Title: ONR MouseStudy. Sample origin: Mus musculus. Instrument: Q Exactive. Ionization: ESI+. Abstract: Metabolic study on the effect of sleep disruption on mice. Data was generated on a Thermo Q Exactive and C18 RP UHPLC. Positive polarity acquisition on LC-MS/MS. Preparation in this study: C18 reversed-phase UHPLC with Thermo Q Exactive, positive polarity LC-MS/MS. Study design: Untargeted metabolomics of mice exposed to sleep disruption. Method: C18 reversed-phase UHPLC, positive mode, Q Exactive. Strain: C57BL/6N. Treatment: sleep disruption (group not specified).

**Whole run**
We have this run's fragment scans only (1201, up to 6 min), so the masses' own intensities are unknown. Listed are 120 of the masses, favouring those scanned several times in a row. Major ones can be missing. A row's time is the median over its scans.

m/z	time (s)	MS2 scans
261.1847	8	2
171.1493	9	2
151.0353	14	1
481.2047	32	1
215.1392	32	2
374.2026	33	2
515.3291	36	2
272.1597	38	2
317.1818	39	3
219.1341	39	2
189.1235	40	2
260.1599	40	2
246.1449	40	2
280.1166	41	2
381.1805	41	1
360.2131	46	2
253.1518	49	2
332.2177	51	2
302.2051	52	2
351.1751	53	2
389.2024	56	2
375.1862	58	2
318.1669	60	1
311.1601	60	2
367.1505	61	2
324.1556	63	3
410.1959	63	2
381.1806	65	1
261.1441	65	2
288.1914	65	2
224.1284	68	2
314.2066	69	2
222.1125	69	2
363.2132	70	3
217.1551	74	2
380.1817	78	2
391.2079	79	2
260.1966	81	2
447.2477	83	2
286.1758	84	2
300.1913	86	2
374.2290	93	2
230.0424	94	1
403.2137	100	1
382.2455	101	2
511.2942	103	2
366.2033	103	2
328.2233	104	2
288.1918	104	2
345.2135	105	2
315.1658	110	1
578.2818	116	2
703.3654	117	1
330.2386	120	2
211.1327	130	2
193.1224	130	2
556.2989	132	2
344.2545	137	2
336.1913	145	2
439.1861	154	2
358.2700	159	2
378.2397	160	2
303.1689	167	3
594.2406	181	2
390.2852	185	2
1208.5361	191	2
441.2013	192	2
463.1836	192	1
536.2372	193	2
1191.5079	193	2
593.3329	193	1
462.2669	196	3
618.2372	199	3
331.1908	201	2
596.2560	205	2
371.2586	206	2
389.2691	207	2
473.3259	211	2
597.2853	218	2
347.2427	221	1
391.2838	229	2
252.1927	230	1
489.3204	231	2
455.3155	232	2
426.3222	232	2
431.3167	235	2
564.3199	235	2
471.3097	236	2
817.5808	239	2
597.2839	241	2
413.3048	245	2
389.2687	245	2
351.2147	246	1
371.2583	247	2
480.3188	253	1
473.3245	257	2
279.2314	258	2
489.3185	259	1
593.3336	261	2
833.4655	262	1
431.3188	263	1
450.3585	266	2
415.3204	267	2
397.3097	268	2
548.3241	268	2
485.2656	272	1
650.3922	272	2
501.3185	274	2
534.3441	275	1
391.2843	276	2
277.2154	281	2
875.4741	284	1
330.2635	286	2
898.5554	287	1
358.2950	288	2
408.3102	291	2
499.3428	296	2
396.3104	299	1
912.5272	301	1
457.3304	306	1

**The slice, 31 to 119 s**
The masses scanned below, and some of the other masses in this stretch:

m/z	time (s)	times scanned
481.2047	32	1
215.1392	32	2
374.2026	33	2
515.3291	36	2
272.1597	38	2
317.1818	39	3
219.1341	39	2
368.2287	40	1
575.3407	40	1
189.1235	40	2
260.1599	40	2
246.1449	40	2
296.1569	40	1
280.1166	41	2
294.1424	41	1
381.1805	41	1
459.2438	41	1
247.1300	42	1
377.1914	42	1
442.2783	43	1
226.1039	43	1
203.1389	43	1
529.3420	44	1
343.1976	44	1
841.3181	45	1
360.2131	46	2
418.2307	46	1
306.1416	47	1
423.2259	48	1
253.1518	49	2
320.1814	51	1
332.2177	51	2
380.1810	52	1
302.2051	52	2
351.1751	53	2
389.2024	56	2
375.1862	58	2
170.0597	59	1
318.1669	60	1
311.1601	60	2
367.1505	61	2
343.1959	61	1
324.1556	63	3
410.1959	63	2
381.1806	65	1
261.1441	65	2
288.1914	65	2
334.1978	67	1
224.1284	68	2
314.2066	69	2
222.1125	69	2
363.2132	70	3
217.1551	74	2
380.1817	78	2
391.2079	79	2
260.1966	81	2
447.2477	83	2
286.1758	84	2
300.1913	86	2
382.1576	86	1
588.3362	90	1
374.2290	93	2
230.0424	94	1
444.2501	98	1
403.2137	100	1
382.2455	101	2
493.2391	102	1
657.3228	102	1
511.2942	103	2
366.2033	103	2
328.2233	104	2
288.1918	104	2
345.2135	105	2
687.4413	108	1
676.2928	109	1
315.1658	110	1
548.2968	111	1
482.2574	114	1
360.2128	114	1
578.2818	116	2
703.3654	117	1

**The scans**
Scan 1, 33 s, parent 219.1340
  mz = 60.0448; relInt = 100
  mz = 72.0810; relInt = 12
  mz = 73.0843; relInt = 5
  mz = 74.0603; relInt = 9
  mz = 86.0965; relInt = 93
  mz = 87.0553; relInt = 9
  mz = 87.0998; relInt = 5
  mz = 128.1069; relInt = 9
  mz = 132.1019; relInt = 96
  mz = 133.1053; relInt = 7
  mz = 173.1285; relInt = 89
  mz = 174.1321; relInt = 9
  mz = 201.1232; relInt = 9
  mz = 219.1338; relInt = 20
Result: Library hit: Serylleucine; C9H18N2O4; [M+H]+; CC(C)CC(NC(=O)C(N)CO)C(=O)O. The spectrum does not separate it from Ser-Ile (CCC(C)C(NC(=O)C(N)CO)C(=O)O).
Assigned peaks: 60.0448 C2H6NO+ | 72.0810 C4H10N+ | 74.0603 C3H8NO+ | 86.0965 C5H12N+ | 87.0553 C3H7N2O+ | 128.1069 C7H14NO+ loss of C2H5NO3 | 132.1019 C6H14NO2+ loss of C3H5NO2 | 173.1285 C8H17N2O2+ loss of CH2O2 | 201.1232 C9H17N2O3+ loss of H2O | 219.1338 precursor

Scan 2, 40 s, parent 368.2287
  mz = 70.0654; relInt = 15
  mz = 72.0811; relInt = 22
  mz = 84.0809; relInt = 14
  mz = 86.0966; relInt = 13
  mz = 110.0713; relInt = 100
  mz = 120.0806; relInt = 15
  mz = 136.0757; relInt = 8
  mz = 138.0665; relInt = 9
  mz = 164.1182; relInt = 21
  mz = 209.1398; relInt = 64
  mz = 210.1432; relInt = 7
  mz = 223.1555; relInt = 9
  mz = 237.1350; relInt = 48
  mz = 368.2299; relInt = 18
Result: Ion C17H30N5O4+, likely [M+H]+ of C17H29N5O4; structure open. Estimated probability 0.99.
Chance of each structure for C17H29N5O4 [M+H]+: CCC(C)C(NC(=O)C(NC(=O)C(N)Cc1cnc[nH]1)C(C)C)C(=O)O 0.17 | CC(C)CC(NC(=O)C(NC(=O)C(N)Cc1cnc[nH]1)C(C)C)C(=O)O 0.06 | other 0.77
Assigned peaks: 70.0654 C4H8N+ | 72.0811 C4H10N+ | 84.0809 C5H10N+ | 86.0966 C5H12N+ | 110.0713 C5H8N3+ | 120.0806 C8H10N+ | 136.0757 C8H10NO+ | 138.0665 C6H8N3O+ | 164.1182 C9H14N3+ | 209.1398 C10H17N4O+ | 223.1555 C11H19N4O+ | 237.1350 C11H17N4O2+ | 368.2299 precursor

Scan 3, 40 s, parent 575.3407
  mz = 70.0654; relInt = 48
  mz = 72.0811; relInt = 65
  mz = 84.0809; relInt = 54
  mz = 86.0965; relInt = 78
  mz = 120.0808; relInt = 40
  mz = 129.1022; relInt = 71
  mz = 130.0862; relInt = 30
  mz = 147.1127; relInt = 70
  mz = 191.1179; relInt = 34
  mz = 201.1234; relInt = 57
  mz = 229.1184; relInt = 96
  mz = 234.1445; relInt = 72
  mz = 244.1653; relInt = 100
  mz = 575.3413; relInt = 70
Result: Ion C25H47N6O9+, likely [M+H]+ of C25H46N6O9; structure open. Estimated probability 0.96.
Chance of each structure for C25H46N6O9 [M+H]+: CCC(C)C(NC(=O)C(CCC(=O)O)NC(=O)C(N)C(C)C)C(=O)NC(CO)C(=O)NC(CCCCN)C(=O)O (in silico) 0.13 | other 0.87
Assigned peaks: 70.0654 C4H8N+ | 72.0811 C4H10N+ | 84.0809 C5H10N+ | 86.0965 C5H12N+ | 120.0808 C8H10N+ | 129.1022 C6H13N2O+ | 130.0862 C6H12NO2+ | 147.1127 C6H15N2O2+ | 191.1179 C11H15N2O+ | 201.1234 C9H17N2O3+ | 234.1445 C9H20N3O4+ | 244.1653 C11H22N3O3+ | 575.3413 precursor

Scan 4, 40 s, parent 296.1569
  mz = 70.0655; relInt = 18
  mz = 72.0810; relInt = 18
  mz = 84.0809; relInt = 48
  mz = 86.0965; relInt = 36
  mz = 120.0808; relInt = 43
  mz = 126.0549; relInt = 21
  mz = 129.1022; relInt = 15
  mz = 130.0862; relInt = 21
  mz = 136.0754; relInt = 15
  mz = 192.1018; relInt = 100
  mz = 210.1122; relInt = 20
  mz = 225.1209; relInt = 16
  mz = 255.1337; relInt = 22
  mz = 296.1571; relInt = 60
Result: Tentative formulas, best first: C12H23N3NaO4+, score 0.09. By mass alone: 86.0965 C5H12N+, 84.0809 C5H10N+, 72.0810 C4H10N+, 70.0655 C4H8N+. Possible markers: 86.0965 (leucine or isoleucine immonium), 84.0809 (lysine or pipecolate immonium), 70.0655 (proline immonium).

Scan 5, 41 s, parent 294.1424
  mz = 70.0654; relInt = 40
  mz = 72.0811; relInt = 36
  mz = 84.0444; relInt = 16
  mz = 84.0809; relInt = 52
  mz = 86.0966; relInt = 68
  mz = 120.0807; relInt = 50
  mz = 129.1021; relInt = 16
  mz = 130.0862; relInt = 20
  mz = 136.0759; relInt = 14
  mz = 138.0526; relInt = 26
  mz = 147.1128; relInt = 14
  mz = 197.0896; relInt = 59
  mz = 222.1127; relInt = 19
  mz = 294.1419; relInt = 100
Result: Ion C12H21N3NaO4+, likely [M+Na]+ of C12H21N3O4; structure open. Another ion of the same compound would help confirm this. Estimated probability 0.92.
Assigned peaks: 70.0654 C4H8N+ | 72.0811 C4H10N+ | 84.0444 C4H6NO+ | 84.0809 C5H10N+ | 86.0966 C5H12N+ | 120.0807 C8H10N+ | 129.1021 C6H13N2O+ | 130.0862 C6H12NO2+ | 136.0759 C8H10NO+ | 138.0526 C5H9NNaO2+ | 147.1128 C6H15N2O2+ | 197.0896 C7H14N2NaO3+ loss of C5H7NO | 222.1127 C12H16NO3+ | 294.1419 precursor

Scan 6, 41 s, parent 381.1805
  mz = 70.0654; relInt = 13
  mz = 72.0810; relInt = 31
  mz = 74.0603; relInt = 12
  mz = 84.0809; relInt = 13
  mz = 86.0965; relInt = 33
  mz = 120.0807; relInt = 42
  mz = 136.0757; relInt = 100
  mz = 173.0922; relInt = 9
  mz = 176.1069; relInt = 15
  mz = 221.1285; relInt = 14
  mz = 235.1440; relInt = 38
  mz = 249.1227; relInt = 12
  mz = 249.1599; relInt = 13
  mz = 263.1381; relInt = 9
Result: Tentative formulas, best first: C22H25N2O4+, score 0.59. Top candidate: [M+H]+ of C22H24N2O4. Assuming C22H25N2O4+: fragments: 263.1381 C14H19N2O3+, 249.1599 C14H21N2O2+, 249.1227 C13H17N2O3+, 235.1440 C13H19N2O2+, 221.1285 C12H17N2O2+, 176.1069 C11H14NO+, 173.0922 C7H13N2O3+, 136.0757 C8H10NO+, 120.0807 C8H10N+, 86.0965 C5H12N+, 84.0809 C5H10N+, 74.0603 C3H8NO+, 72.0810 C4H10N+, 70.0654 C4H8N+.

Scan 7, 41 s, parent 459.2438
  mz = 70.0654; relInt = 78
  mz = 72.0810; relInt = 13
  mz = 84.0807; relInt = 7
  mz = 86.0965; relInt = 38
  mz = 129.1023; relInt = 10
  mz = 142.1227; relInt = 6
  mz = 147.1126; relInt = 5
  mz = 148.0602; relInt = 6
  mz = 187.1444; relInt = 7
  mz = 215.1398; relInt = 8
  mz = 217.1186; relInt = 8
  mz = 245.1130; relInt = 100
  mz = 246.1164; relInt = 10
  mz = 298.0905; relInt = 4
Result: Appears at about the same time as scan 1, and together they fit one molecule, C9H18N2O4, as [M+H]+ there and [2M+Na]+ here. Without that clue: Ion C20H35N4O8+, likely [M+H]+ of C20H34N4O8; structure open. Estimated probability 0.91. Class: Polypeptides.
Assigned peaks: 70.0654 C4H8N+ | 72.0810 C4H10N+ | 84.0807 C5H10N+ | 86.0965 C5H12N+ | 129.1023 C6H13N2O+ | 142.1227 C8H16NO+ | 147.1126 C6H15N2O2+ | 148.0602 C5H10NO4+ | 187.1444 C9H19N2O2+ | 215.1398 C10H19N2O3+ | 217.1186 C9H17N2O4+ | 245.1130 C10H17N2O5+

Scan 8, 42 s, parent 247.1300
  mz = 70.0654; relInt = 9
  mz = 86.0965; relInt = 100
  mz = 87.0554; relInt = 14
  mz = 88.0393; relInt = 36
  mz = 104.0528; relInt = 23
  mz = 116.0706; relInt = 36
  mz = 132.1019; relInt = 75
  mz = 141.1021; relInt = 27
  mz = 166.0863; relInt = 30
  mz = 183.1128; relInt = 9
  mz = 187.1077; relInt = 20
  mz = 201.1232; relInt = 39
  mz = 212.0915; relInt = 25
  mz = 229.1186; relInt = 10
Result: [M+H]+ of C10H18N2O5; a weak lead is Asp-Ile, CCC(C)C(NC(=O)C(N)CC(=O)O)C(=O)O or something close to it. Estimated probability 0.63. Class: Carboxylic acids and derivatives.
Assigned peaks: 70.0654 C4H8N+ | 86.0965 C5H12N+ | 87.0554 C3H7N2O+ | 88.0393 C3H6NO2+ | 116.0706 C5H10NO2+ | 132.1019 C6H14NO2+ | 141.1021 C7H13N2O+ | 166.0863 C9H12NO2+ | 183.1128 C9H15N2O2+ loss of CH2O2 + H2O | 187.1077 C8H15N2O3+ loss of C2H4O2 | 201.1232 C9H17N2O3+ loss of CH2O2 | 212.0915 C10H14NO4+ loss of H2O + NH3 | 229.1186 C10H17N2O4+ loss of H2O

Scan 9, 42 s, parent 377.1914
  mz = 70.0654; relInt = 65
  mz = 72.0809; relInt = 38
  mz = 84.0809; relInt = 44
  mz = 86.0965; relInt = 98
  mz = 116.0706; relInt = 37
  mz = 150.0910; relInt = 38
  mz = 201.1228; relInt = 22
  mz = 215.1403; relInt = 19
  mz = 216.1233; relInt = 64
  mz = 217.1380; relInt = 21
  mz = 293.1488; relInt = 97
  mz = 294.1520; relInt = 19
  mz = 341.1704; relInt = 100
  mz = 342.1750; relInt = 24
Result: Ion formula probably C16H29N2O8+. Estimated probability 0.50.
Assigned peaks: 70.0654 C4H8N+ | 72.0809 C4H10N+ | 84.0809 C5H10N+ | 86.0965 C5H12N+ | 116.0706 C5H10NO2+ | 150.0910 C9H12NO+ | 201.1228 C9H17N2O3+ | 215.1403 C10H19N2O3+ | 216.1233 C10H18NO4+ | 293.1488 C15H21N2O4+ | 341.1704 C16H25N2O6+ loss of 2 H2O

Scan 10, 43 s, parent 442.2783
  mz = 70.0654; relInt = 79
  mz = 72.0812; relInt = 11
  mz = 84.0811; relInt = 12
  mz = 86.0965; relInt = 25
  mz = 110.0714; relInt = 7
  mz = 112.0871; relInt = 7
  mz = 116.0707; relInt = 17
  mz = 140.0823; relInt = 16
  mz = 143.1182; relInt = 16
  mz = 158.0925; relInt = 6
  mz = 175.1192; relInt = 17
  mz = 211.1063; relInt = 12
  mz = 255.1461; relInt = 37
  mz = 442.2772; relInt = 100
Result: Ion C19H36N7O5+, likely [M+H]+ of C19H35N7O5; structure open. Estimated probability 0.96. Class: Polypeptides.
Assigned peaks: 70.0654 C4H8N+ | 72.0812 C4H10N+ | 84.0811 C5H10N+ | 86.0965 C5H12N+ | 110.0714 C5H8N3+ | 112.0871 C5H10N3+ | 116.0707 C5H10NO2+ | 140.0823 C6H10N3O+ | 143.1182 C7H15N2O+ | 158.0925 C6H12N3O2+ | 175.1192 C6H15N4O2+ | 211.1063 C8H13N5O2+• | 255.1461 C11H19N4O3+ | 442.2772 precursor

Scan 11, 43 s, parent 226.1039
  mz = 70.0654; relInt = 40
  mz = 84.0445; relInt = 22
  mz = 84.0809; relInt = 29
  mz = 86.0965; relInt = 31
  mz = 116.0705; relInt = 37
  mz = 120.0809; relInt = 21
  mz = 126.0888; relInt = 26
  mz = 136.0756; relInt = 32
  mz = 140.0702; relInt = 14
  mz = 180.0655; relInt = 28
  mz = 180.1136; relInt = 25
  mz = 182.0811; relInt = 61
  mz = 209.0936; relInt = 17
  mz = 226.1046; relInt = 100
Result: Ion C9H17NNaO4+, likely [M+Na]+ of C9H17NO4; structure open. Another ion of the same compound would help confirm this. Estimated probability 0.79.
Assigned peaks: 70.0654 C4H8N+ | 84.0445 C4H6NO+ | 84.0809 C5H10N+ | 86.0965 C5H12N+ | 116.0705 C5H10NO2+ | 120.0809 C8H10N+ | 126.0888 C5H13NNaO+ | 136.0756 C8H10NO+ | 140.0702 C7H10NO2+ | 226.1046 precursor

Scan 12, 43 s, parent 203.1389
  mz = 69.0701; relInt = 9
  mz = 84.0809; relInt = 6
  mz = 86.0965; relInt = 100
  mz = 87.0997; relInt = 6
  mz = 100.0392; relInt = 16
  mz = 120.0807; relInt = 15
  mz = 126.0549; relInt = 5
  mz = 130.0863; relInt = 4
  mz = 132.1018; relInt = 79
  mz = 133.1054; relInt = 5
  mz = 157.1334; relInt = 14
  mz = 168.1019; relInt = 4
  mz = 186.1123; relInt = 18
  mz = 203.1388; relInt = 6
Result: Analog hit: Gly-Ile | CCC(C)C(NC(=O)CN)C(=O)O | [M+H]+ | delta +14.0157 | +CH2. Likely C9H18N2O3, observed as [M+H]+. Treat the relationship as a lead only.
Assigned peaks: 69.0701 C5H9+ | 84.0809 C5H10N+ | 86.0965 C5H12N+ | 120.0807 C8H10N+ | 130.0863 C6H12NO2+ loss of C3H7NO | 132.1018 C6H14NO2+ loss of C3H5NO | 157.1334 C8H17N2O+ loss of CH2O2 | 186.1123 C9H16NO3+ loss of NH3 | 203.1388 precursor

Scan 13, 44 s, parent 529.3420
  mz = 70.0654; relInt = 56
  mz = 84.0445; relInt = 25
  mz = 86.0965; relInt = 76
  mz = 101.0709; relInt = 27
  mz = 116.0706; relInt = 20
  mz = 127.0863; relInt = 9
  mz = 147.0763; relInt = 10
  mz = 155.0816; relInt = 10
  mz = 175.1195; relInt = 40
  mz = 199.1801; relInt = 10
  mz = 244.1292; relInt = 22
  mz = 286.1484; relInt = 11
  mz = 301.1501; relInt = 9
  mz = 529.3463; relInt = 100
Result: Ion C23H45N8O6+, likely [M+H]+ of C23H44N8O6; structure open. Estimated probability 0.93.
Assigned peaks: 70.0654 C4H8N+ | 84.0445 C4H6NO+ | 86.0965 C5H12N+ | 101.0709 C4H9N2O+ | 116.0706 C5H10NO2+ | 127.0863 C6H11N2O+ | 147.0763 C5H11N2O3+ | 155.0816 C7H11N2O2+ | 175.1195 C6H15N4O2+ | 199.1801 C11H23N2O+ | 301.1501 C12H21N4O5+ | 529.3463 precursor

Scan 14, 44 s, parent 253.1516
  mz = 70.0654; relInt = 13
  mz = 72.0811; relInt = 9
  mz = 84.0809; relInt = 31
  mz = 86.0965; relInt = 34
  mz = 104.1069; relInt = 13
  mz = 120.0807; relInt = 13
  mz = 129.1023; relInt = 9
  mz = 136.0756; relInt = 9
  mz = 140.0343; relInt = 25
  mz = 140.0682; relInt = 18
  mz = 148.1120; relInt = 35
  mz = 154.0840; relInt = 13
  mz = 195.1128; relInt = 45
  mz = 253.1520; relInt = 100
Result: Ion C11H22N2NaO3+, likely [M+Na]+ of C11H22N2O3; structure open. Estimated probability 0.82. Class: Carboxylic acids and derivatives.
Assigned peaks: 70.0654 C4H8N+ | 72.0811 C4H10N+ | 84.0809 C5H10N+ | 86.0965 C5H12N+ | 104.1069 C5H14NO+ | 120.0807 C8H10N+ | 129.1023 C6H13N2O+ | 136.0756 C8H10NO+ | 140.0682 C5H11NNaO2+ | 148.1120 C10H14N+ | 154.0840 C6H13NNaO2+ loss of C5H9NO | 253.1520 precursor

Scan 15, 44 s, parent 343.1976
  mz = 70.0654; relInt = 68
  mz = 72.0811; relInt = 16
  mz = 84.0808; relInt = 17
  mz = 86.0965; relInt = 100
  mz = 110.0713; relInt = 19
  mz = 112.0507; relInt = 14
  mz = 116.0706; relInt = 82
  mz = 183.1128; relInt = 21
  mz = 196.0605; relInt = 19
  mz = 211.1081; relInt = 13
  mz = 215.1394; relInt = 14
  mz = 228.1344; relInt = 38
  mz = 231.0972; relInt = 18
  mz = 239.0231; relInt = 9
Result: [M+H]+ of C15H26N4O5; a weak lead is Leu-Asn-Pro, CC(C)CC(N)C(=O)NC(CC(N)=O)C(=O)N1CCCC1C(=O)O or something close to it. Estimated probability 0.51.
Chance of each structure for C15H26N4O5 [M+H]+: Leu-Asn-Pro, CC(C)CC(N)C(=O)NC(CC(N)=O)C(=O)N1CCCC1C(=O)O 0.38 | Ile-Asn-Pro, CCC(C)C(N)C(=O)NC(CC(N)=O)C(=O)N1CCCC1C(=O)O 0.07 | other 0.55
Assigned peaks: 70.0654 C4H8N+ | 72.0811 C4H10N+ | 84.0808 C5H10N+ | 86.0965 C5H12N+ | 110.0713 C5H8N3+ | 112.0507 C4H6N3O+ | 116.0706 C5H10NO2+ | 183.1128 C9H15N2O2+ | 196.0605 C9H10NO4+ | 211.1081 C10H15N2O3+ | 215.1394 C10H19N2O3+ | 228.1344 C10H18N3O3+ | 231.0972 C9H15N2O5+

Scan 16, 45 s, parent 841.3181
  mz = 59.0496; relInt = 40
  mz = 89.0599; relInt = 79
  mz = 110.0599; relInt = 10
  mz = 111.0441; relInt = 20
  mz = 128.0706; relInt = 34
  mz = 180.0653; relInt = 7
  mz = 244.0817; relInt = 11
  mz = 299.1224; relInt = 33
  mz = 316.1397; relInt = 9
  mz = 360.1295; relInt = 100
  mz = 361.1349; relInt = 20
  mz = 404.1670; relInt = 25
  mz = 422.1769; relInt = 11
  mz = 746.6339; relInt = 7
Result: By mass alone: 89.0599 C4H9O2+, 59.0496 C3H7O+. Possible markers: 89.0599 (polyethylene glycol unit).

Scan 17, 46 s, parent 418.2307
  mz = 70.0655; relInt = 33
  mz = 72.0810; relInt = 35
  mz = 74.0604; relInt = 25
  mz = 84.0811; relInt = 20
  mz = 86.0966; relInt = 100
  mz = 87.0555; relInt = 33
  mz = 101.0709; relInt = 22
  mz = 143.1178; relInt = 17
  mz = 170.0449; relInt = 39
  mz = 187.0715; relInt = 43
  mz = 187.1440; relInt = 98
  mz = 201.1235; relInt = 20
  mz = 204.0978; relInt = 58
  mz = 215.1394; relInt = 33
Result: Ion C17H32N5O7+, likely [M+H]+ of C17H31N5O7; structure open. Estimated probability 0.99. Class: Polypeptides.
Chance of each structure for C17H31N5O7 [M+H]+: CC(C)CC(NC(=O)C(N)C(C)O)C(=O)NC(CC(N)=O)C(=O)NC(C)C(=O)O (in silico) 0.10 | CCC(C)C(NC(=O)C(N)C(C)O)C(=O)NC(CC(N)=O)C(=O)NC(C)C(=O)O (in silico) 0.04 | other 0.86
Assigned peaks: 70.0655 C4H8N+ | 72.0810 C4H10N+ | 74.0604 C3H8NO+ | 84.0811 C5H10N+ | 86.0966 C5H12N+ | 87.0555 C3H7N2O+ | 101.0709 C4H9N2O+ | 143.1178 C7H15N2O+ | 170.0449 C7H8NO4+ | 187.0715 C7H11N2O4+ | 187.1440 C9H19N2O2+ | 201.1235 C9H17N2O3+ | 204.0978 C7H14N3O4+ | 215.1394 C10H19N2O3+

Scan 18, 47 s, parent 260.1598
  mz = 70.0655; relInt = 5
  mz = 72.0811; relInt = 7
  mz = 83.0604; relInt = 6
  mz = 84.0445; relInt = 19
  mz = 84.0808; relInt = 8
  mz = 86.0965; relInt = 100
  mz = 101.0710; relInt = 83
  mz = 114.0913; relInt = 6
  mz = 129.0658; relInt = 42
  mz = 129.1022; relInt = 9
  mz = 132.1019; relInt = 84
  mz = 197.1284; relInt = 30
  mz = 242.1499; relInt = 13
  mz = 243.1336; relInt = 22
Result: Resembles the [M+H]+ spectrum of gamma-Glutamylleucine (CC(C)CC(NC(=O)CCC(N)C(=O)O)C(=O)O, m/z 261.1445); the precursor differs by +HN -O. Ion C11H22N3O4+, neutral C11H21N3O4. The formula is firmer than the structure.
Assigned peaks: 83.0604 C4H7N2+ | 84.0445 C4H6NO+ | 86.0965 C5H12N+ | 101.0710 C4H9N2O+ | 129.0658 C5H9N2O2+ | 132.1019 C6H14NO2+ | 197.1284 C10H17N2O2+ loss of CH5NO2 | 242.1499 C11H20N3O3+ loss of H2O | 243.1336 C11H19N2O4+ loss of NH3

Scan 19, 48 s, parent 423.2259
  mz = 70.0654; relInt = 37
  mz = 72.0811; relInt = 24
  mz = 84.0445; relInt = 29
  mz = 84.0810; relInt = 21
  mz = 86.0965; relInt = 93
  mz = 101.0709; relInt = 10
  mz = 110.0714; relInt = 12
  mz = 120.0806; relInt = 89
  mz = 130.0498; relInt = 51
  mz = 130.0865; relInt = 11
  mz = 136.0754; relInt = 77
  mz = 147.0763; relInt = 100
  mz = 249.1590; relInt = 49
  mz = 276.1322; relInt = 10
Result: [M+H]+ of C20H30N4O6; a weak lead is Tyr-Leu-Gln, CC(C)CC(NC(=O)C(N)Cc1ccc(O)cc1)C(=O)NC(CCC(N)=O)C(=O)O or something close to it. Estimated probability 0.52. Class: Polypeptides.
Chance of each structure for C20H30N4O6 [M+H]+: Tyr-Leu-Gln, CC(C)CC(NC(=O)C(N)Cc1ccc(O)cc1)C(=O)NC(CCC(N)=O)C(=O)O 0.17 | other 0.83
Assigned peaks: 70.0654 C4H8N+ | 72.0811 C4H10N+ | 84.0445 C4H6NO+ | 84.0810 C5H10N+ | 86.0965 C5H12N+ | 101.0709 C4H9N2O+ | 110.0714 C5H8N3+ | 120.0806 C8H10N+ | 130.0498 C5H8NO3+ | 130.0865 C6H12NO2+ | 136.0754 C8H10NO+ | 147.0763 C5H11N2O3+ | 249.1590 C14H21N2O2+

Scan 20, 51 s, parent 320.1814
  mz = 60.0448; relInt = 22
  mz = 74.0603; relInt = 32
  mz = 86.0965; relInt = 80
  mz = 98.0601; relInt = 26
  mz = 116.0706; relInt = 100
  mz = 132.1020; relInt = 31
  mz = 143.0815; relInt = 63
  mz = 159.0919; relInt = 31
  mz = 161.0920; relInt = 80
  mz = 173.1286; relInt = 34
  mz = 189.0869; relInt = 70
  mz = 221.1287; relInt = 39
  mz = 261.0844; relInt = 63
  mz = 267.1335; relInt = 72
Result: Ion C13H26N3O6+, likely [M+H]+ of C13H25N3O6; structure open. Estimated probability 0.98. Class: Carboxylic acids and derivatives.
Chance of each structure for C13H25N3O6 [M+H]+: Ser-Thr-Ile, CCC(C)C(NC(=O)C(NC(=O)C(N)CO)C(C)O)C(=O)O 0.08 | Ser-Thr-Leu, CC(C)CC(NC(=O)C(NC(=O)C(N)CO)C(C)O)C(=O)O 0.06 | other 0.86
Assigned peaks: 60.0448 C2H6NO+ | 74.0603 C3H8NO+ | 86.0965 C5H12N+ | 98.0601 C5H8NO+ | 116.0706 C5H10NO2+ | 132.1020 C6H14NO2+ | 143.0815 C6H11N2O2+ | 159.0919 C10H11N2+ | 161.0920 C6H13N2O3+ | 173.1286 C8H17N2O2+ | 189.0869 C7H13N2O4+ | 221.1287 C12H17N2O2+ | 267.1335 C13H19N2O4+ loss of 2 H2O + NH3

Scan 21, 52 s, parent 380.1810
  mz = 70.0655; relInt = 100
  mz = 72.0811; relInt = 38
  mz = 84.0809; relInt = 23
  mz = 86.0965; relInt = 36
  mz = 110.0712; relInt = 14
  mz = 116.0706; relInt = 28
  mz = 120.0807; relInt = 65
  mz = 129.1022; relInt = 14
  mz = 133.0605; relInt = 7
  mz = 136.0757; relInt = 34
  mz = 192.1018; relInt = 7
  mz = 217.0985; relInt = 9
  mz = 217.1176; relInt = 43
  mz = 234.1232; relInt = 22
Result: Ion C18H26N3O6+, likely [M+H]+ of C18H25N3O6; structure open. Estimated probability 0.94.
Chance of each structure for C18H25N3O6 [M+H]+: Tyr-Pro-Thr, CC(O)C(NC(=O)C1CCCN1C(=O)C(N)Cc1ccc(O)cc1)C(=O)O 0.49 | Thr-Pro-Tyr, CC(O)C(N)C(=O)N1CCCC1C(=O)NC(Cc1ccc(O)cc1)C(=O)O 0.04 | other 0.47
Assigned peaks: 70.0655 C4H8N+ | 72.0811 C4H10N+ | 84.0809 C5H10N+ | 86.0965 C5H12N+ | 110.0712 C5H8N3+ | 116.0706 C5H10NO2+ | 120.0807 C8H10N+ | 129.1022 C6H13N2O+ | 133.0605 C4H9N2O3+ | 136.0757 C8H10NO+ | 192.1018 C11H14NO2+ | 217.1176 C9H17N2O4+ | 234.1232 C12H16N3O2+

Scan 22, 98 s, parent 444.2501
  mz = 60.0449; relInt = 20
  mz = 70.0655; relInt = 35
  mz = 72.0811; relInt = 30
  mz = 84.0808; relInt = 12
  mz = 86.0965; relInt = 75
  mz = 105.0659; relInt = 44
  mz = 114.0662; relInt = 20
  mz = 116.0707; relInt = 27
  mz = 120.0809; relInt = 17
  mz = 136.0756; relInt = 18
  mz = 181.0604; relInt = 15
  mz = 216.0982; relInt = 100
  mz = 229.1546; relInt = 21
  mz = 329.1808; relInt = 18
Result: Tentative formulas, best first: C24H34N3O5+, score 0.13. By mass alone: 120.0809 C8H10N+, 116.0707 C5H10NO2+, 105.0659 C3H9N2O2+, 86.0965 C5H12N+, 84.0808 C5H10N+, 72.0811 C4H10N+, 70.0655 C4H8N+, 60.0449 C2H6NO+. Possible markers: 120.0809 (phenylalanine immonium), 86.0965 (leucine or isoleucine immonium), 70.0655 (proline immonium).

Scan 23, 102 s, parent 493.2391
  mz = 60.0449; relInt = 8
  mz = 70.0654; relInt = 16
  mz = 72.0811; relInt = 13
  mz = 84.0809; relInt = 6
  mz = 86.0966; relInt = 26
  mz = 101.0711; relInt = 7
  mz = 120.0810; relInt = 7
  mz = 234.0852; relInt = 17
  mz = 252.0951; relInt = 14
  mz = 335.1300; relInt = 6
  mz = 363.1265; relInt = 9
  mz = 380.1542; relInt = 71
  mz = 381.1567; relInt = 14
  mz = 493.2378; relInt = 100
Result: Ion C20H34N6NaO7+, likely [M+Na]+ of C20H34N6O7; structure open. Estimated probability 0.92.
Chance of each structure for C20H34N6O7 [M+Na]+: CCC(C)C(NC(=O)C(CCC(N)=O)NC(=O)C1CCCN1C(=O)C(N)CC(N)=O)C(=O)O (in silico) 0.10 | other 0.90
Assigned peaks: 60.0449 C2H6NO+ | 70.0654 C4H8N+ | 72.0811 C4H10N+ | 84.0809 C5H10N+ | 86.0966 C5H12N+ | 101.0711 C4H9N2O+ | 120.0810 C8H10N+ | 234.0852 C9H13N3NaO3+ | 363.1265 C14H20N4NaO6+ | 493.2378 precursor

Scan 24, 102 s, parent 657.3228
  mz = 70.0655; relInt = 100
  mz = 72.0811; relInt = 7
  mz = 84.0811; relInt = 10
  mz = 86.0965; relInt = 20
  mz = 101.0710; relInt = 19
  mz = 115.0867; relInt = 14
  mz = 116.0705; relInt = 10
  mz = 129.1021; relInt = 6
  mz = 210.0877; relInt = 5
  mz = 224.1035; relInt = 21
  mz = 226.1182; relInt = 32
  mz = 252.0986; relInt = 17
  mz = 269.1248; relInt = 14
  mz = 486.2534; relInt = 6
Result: Ion C27H45N8O11+, likely [M+H]+ of C27H44N8O11; structure open. Estimated probability 0.91. Class: Polypeptides.
Assigned peaks: 70.0655 C4H8N+ | 72.0811 C4H10N+ | 84.0811 C5H10N+ | 86.0965 C5H12N+ | 101.0710 C4H9N2O+ | 115.0867 C5H11N2O+ | 116.0705 C5H10NO2+ | 129.1021 C6H13N2O+ | 210.0877 C9H12N3O3+ | 224.1035 C10H14N3O3+ | 226.1182 C10H16N3O3+

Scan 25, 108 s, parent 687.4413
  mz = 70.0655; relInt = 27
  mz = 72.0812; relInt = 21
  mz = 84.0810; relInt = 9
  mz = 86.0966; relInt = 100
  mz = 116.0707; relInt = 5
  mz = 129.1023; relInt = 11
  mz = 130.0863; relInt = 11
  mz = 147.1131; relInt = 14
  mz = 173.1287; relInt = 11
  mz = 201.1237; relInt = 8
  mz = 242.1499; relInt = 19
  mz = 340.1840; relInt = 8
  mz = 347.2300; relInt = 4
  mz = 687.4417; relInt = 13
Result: The ion is C31H59N8O9+. Estimated probability 0.92.
Assigned peaks: 70.0655 C4H8N+ | 72.0812 C4H10N+ | 84.0810 C5H10N+ | 86.0966 C5H12N+ | 116.0707 C5H10NO2+ | 129.1023 C6H13N2O+ | 130.0863 C6H12NO2+ | 147.1131 C6H15N2O2+ | 173.1287 C8H17N2O2+ | 201.1237 C9H17N2O3+ | 242.1499 C11H20N3O3+ | 687.4417 precursor

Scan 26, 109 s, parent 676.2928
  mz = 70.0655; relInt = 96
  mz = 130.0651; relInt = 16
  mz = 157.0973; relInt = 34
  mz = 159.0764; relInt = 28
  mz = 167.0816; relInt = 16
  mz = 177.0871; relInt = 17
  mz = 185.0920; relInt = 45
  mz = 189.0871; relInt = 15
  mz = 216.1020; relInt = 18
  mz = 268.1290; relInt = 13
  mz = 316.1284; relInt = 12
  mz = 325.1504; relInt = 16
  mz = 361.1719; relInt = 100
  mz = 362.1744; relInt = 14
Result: Ion C30H42N7O11+, likely [M+H]+ of C30H41N7O11; structure open. Estimated probability 0.92. Class: Polypeptides.
Assigned peaks: 70.0655 C4H8N+ | 130.0651 C9H8N+ | 157.0973 C7H13N2O2+ | 159.0764 C6H11N2O3+ | 167.0816 C8H11N2O2+ | 177.0871 C6H13N2O4+ | 185.0920 C8H13N2O3+ | 189.0871 C7H13N2O4+ | 216.1020 C13H14NO2+ | 316.1284 C16H18N3O4+

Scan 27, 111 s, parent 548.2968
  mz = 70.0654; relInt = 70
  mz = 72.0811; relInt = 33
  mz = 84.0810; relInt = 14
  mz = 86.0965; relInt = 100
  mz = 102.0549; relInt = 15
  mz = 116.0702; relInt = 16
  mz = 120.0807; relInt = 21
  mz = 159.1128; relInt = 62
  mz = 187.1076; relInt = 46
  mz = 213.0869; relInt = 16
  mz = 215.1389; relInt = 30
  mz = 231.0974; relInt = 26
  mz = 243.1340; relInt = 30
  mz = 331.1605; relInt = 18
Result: Ion C23H42N5O10+, likely [M+H]+ of C23H41N5O10; structure open. Estimated probability 0.90.
Chance of each structure for C23H41N5O10 [M+H]+: CC(C)CC(NC(=O)C(NC(=O)C(N)CO)C(C)C)C(=O)NC(CCC(=O)O)C(=O)NC(C(=O)O)C(C)O (in silico) 0.14 | other 0.86
Assigned peaks: 70.0654 C4H8N+ | 72.0811 C4H10N+ | 84.0810 C5H10N+ | 86.0965 C5H12N+ | 102.0549 C4H8NO2+ | 116.0702 C5H10NO2+ | 120.0807 C8H10N+ | 159.1128 C7H15N2O2+ | 187.1076 C8H15N2O3+ | 213.0869 C9H13N2O4+ | 215.1389 C10H19N2O3+ | 231.0974 C9H15N2O5+ | 243.1340 C11H19N2O4+

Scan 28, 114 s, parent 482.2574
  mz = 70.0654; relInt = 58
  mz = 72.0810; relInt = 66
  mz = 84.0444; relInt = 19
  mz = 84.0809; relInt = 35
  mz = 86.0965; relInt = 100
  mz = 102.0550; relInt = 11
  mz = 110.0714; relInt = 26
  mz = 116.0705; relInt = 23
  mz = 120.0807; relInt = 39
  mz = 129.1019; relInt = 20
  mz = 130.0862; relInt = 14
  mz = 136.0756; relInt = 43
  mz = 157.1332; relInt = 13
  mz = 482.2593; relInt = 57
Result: Ion C20H37N5NaO7+, likely [M+Na]+ of C20H37N5O7; structure open. Another ion of the same compound would help confirm this. Estimated probability 0.92.
Assigned peaks: 70.0654 C4H8N+ | 72.0810 C4H10N+ | 84.0444 C4H6NO+ | 84.0809 C5H10N+ | 86.0965 C5H12N+ | 102.0550 C4H8NO2+ | 110.0714 C5H8N3+ | 116.0705 C5H10NO2+ | 120.0807 C8H10N+ | 129.1019 C6H13N2O+ | 130.0862 C6H12NO2+ | 136.0756 C8H10NO+ | 157.1332 C8H17N2O+ | 482.2593 precursor

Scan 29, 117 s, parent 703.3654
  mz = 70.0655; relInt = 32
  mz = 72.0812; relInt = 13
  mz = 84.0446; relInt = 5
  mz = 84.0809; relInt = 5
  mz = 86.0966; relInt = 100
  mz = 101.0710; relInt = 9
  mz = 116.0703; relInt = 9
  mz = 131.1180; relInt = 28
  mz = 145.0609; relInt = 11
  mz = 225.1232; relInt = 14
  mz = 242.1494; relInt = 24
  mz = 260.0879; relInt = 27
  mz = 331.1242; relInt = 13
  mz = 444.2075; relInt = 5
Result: Ion C29H51N8O12+, likely [M+H]+ of C29H50N8O12; structure open. Estimated probability 0.91.
Assigned peaks: 70.0655 C4H8N+ | 72.0812 C4H10N+ | 84.0446 C4H6NO+ | 84.0809 C5H10N+ | 86.0966 C5H12N+ | 101.0710 C4H9N2O+ | 116.0703 C5H10NO2+ | 131.1180 C6H15N2O+ | 145.0609 C5H9N2O3+ | 225.1232 C11H17N2O3+ | 242.1494 C11H20N3O3+

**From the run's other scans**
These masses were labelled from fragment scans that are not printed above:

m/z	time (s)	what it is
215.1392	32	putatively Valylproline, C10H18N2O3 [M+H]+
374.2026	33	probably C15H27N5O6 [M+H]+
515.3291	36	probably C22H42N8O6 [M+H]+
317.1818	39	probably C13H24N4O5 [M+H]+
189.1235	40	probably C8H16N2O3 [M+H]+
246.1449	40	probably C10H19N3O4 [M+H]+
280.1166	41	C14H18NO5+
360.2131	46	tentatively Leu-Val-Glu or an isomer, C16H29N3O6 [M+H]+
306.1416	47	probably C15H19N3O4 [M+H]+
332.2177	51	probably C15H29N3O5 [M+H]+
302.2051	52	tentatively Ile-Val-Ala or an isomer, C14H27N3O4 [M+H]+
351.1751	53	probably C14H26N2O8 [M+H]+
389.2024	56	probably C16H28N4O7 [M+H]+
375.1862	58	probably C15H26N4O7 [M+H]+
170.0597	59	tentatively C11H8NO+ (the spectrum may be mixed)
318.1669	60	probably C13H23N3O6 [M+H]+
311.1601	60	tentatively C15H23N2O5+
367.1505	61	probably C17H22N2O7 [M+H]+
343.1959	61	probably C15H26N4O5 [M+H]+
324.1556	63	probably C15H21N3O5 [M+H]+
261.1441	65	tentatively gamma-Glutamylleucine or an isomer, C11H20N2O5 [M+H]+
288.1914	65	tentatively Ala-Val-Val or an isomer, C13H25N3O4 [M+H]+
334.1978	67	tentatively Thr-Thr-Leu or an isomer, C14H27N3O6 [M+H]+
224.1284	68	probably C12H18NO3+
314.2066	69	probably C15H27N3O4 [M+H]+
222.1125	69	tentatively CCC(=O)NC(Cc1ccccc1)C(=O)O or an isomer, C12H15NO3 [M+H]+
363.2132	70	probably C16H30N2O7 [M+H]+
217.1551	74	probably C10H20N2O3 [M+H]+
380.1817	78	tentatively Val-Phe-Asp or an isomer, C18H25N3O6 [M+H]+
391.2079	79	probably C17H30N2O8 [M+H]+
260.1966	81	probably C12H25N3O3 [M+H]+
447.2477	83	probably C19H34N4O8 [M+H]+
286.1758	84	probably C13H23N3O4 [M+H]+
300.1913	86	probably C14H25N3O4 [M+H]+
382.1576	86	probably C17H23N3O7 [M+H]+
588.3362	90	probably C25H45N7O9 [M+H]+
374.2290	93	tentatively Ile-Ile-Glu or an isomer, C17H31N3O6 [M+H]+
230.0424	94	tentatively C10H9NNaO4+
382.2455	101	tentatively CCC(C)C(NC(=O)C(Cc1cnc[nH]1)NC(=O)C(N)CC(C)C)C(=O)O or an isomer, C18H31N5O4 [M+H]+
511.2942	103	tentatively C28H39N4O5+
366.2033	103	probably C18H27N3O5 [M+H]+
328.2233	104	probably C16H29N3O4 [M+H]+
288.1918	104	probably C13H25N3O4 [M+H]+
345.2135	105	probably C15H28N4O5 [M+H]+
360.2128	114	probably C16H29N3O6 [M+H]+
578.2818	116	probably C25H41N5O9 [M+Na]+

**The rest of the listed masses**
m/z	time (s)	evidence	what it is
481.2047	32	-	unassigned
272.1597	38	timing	probably [M+H]+ of the molecule that gives 294.1424 (C12H21N3O4)
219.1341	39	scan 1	putatively Serylleucine or an isomer, C9H18N2O4 [M+H]+
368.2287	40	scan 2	probably C17H29N5O4 [M+H]+
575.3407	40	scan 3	probably C25H46N6O9 [M+H]+
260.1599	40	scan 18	probably C11H21N3O4 [M+H]+
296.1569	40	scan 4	unassigned
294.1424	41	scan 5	probably C12H21N3O4 [M+Na]+
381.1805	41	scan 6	unassigned
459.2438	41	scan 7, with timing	probably C20H34N4O8 [M+H]+, though it may just be [2M+Na]+ of the molecule that gives 219.1341 (putatively Serylleucine or an isomer)
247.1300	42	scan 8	tentatively Asp-Ile or an isomer, C10H18N2O5 [M+H]+
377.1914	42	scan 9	tentatively C16H29N2O8+
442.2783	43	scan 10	probably C19H35N7O5 [M+H]+
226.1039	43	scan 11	probably C9H17NO4 [M+Na]+
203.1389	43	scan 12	probably C9H18N2O3 [M+H]+
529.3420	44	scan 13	probably C23H44N8O6 [M+H]+
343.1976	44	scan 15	tentatively Leu-Asn-Pro or an isomer, C15H26N4O5 [M+H]+
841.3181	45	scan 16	unassigned
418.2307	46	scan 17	probably C17H31N5O7 [M+H]+
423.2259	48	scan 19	tentatively Tyr-Leu-Gln or an isomer, C20H30N4O6 [M+H]+
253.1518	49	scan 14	probably C11H22N2O3 [M+Na]+
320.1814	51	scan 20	probably C13H25N3O6 [M+H]+
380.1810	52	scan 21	probably C18H25N3O6 [M+H]+
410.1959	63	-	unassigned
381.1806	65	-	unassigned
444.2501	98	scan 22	unassigned
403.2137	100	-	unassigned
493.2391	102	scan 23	probably C20H34N6O7 [M+Na]+
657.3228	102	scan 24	probably C27H44N8O11 [M+H]+
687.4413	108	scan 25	C31H59N8O9+
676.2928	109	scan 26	probably C30H41N7O11 [M+H]+
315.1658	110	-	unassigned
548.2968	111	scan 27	probably C23H41N5O10 [M+H]+
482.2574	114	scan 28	probably C20H37N5O7 [M+Na]+
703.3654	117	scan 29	probably C29H50N8O12 [M+H]+

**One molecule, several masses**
- At 41 s, 2 masses probably come from one molecule, C12H21N3O4: 294.1424 [M+Na]+ and 272.1597 [M+H]+.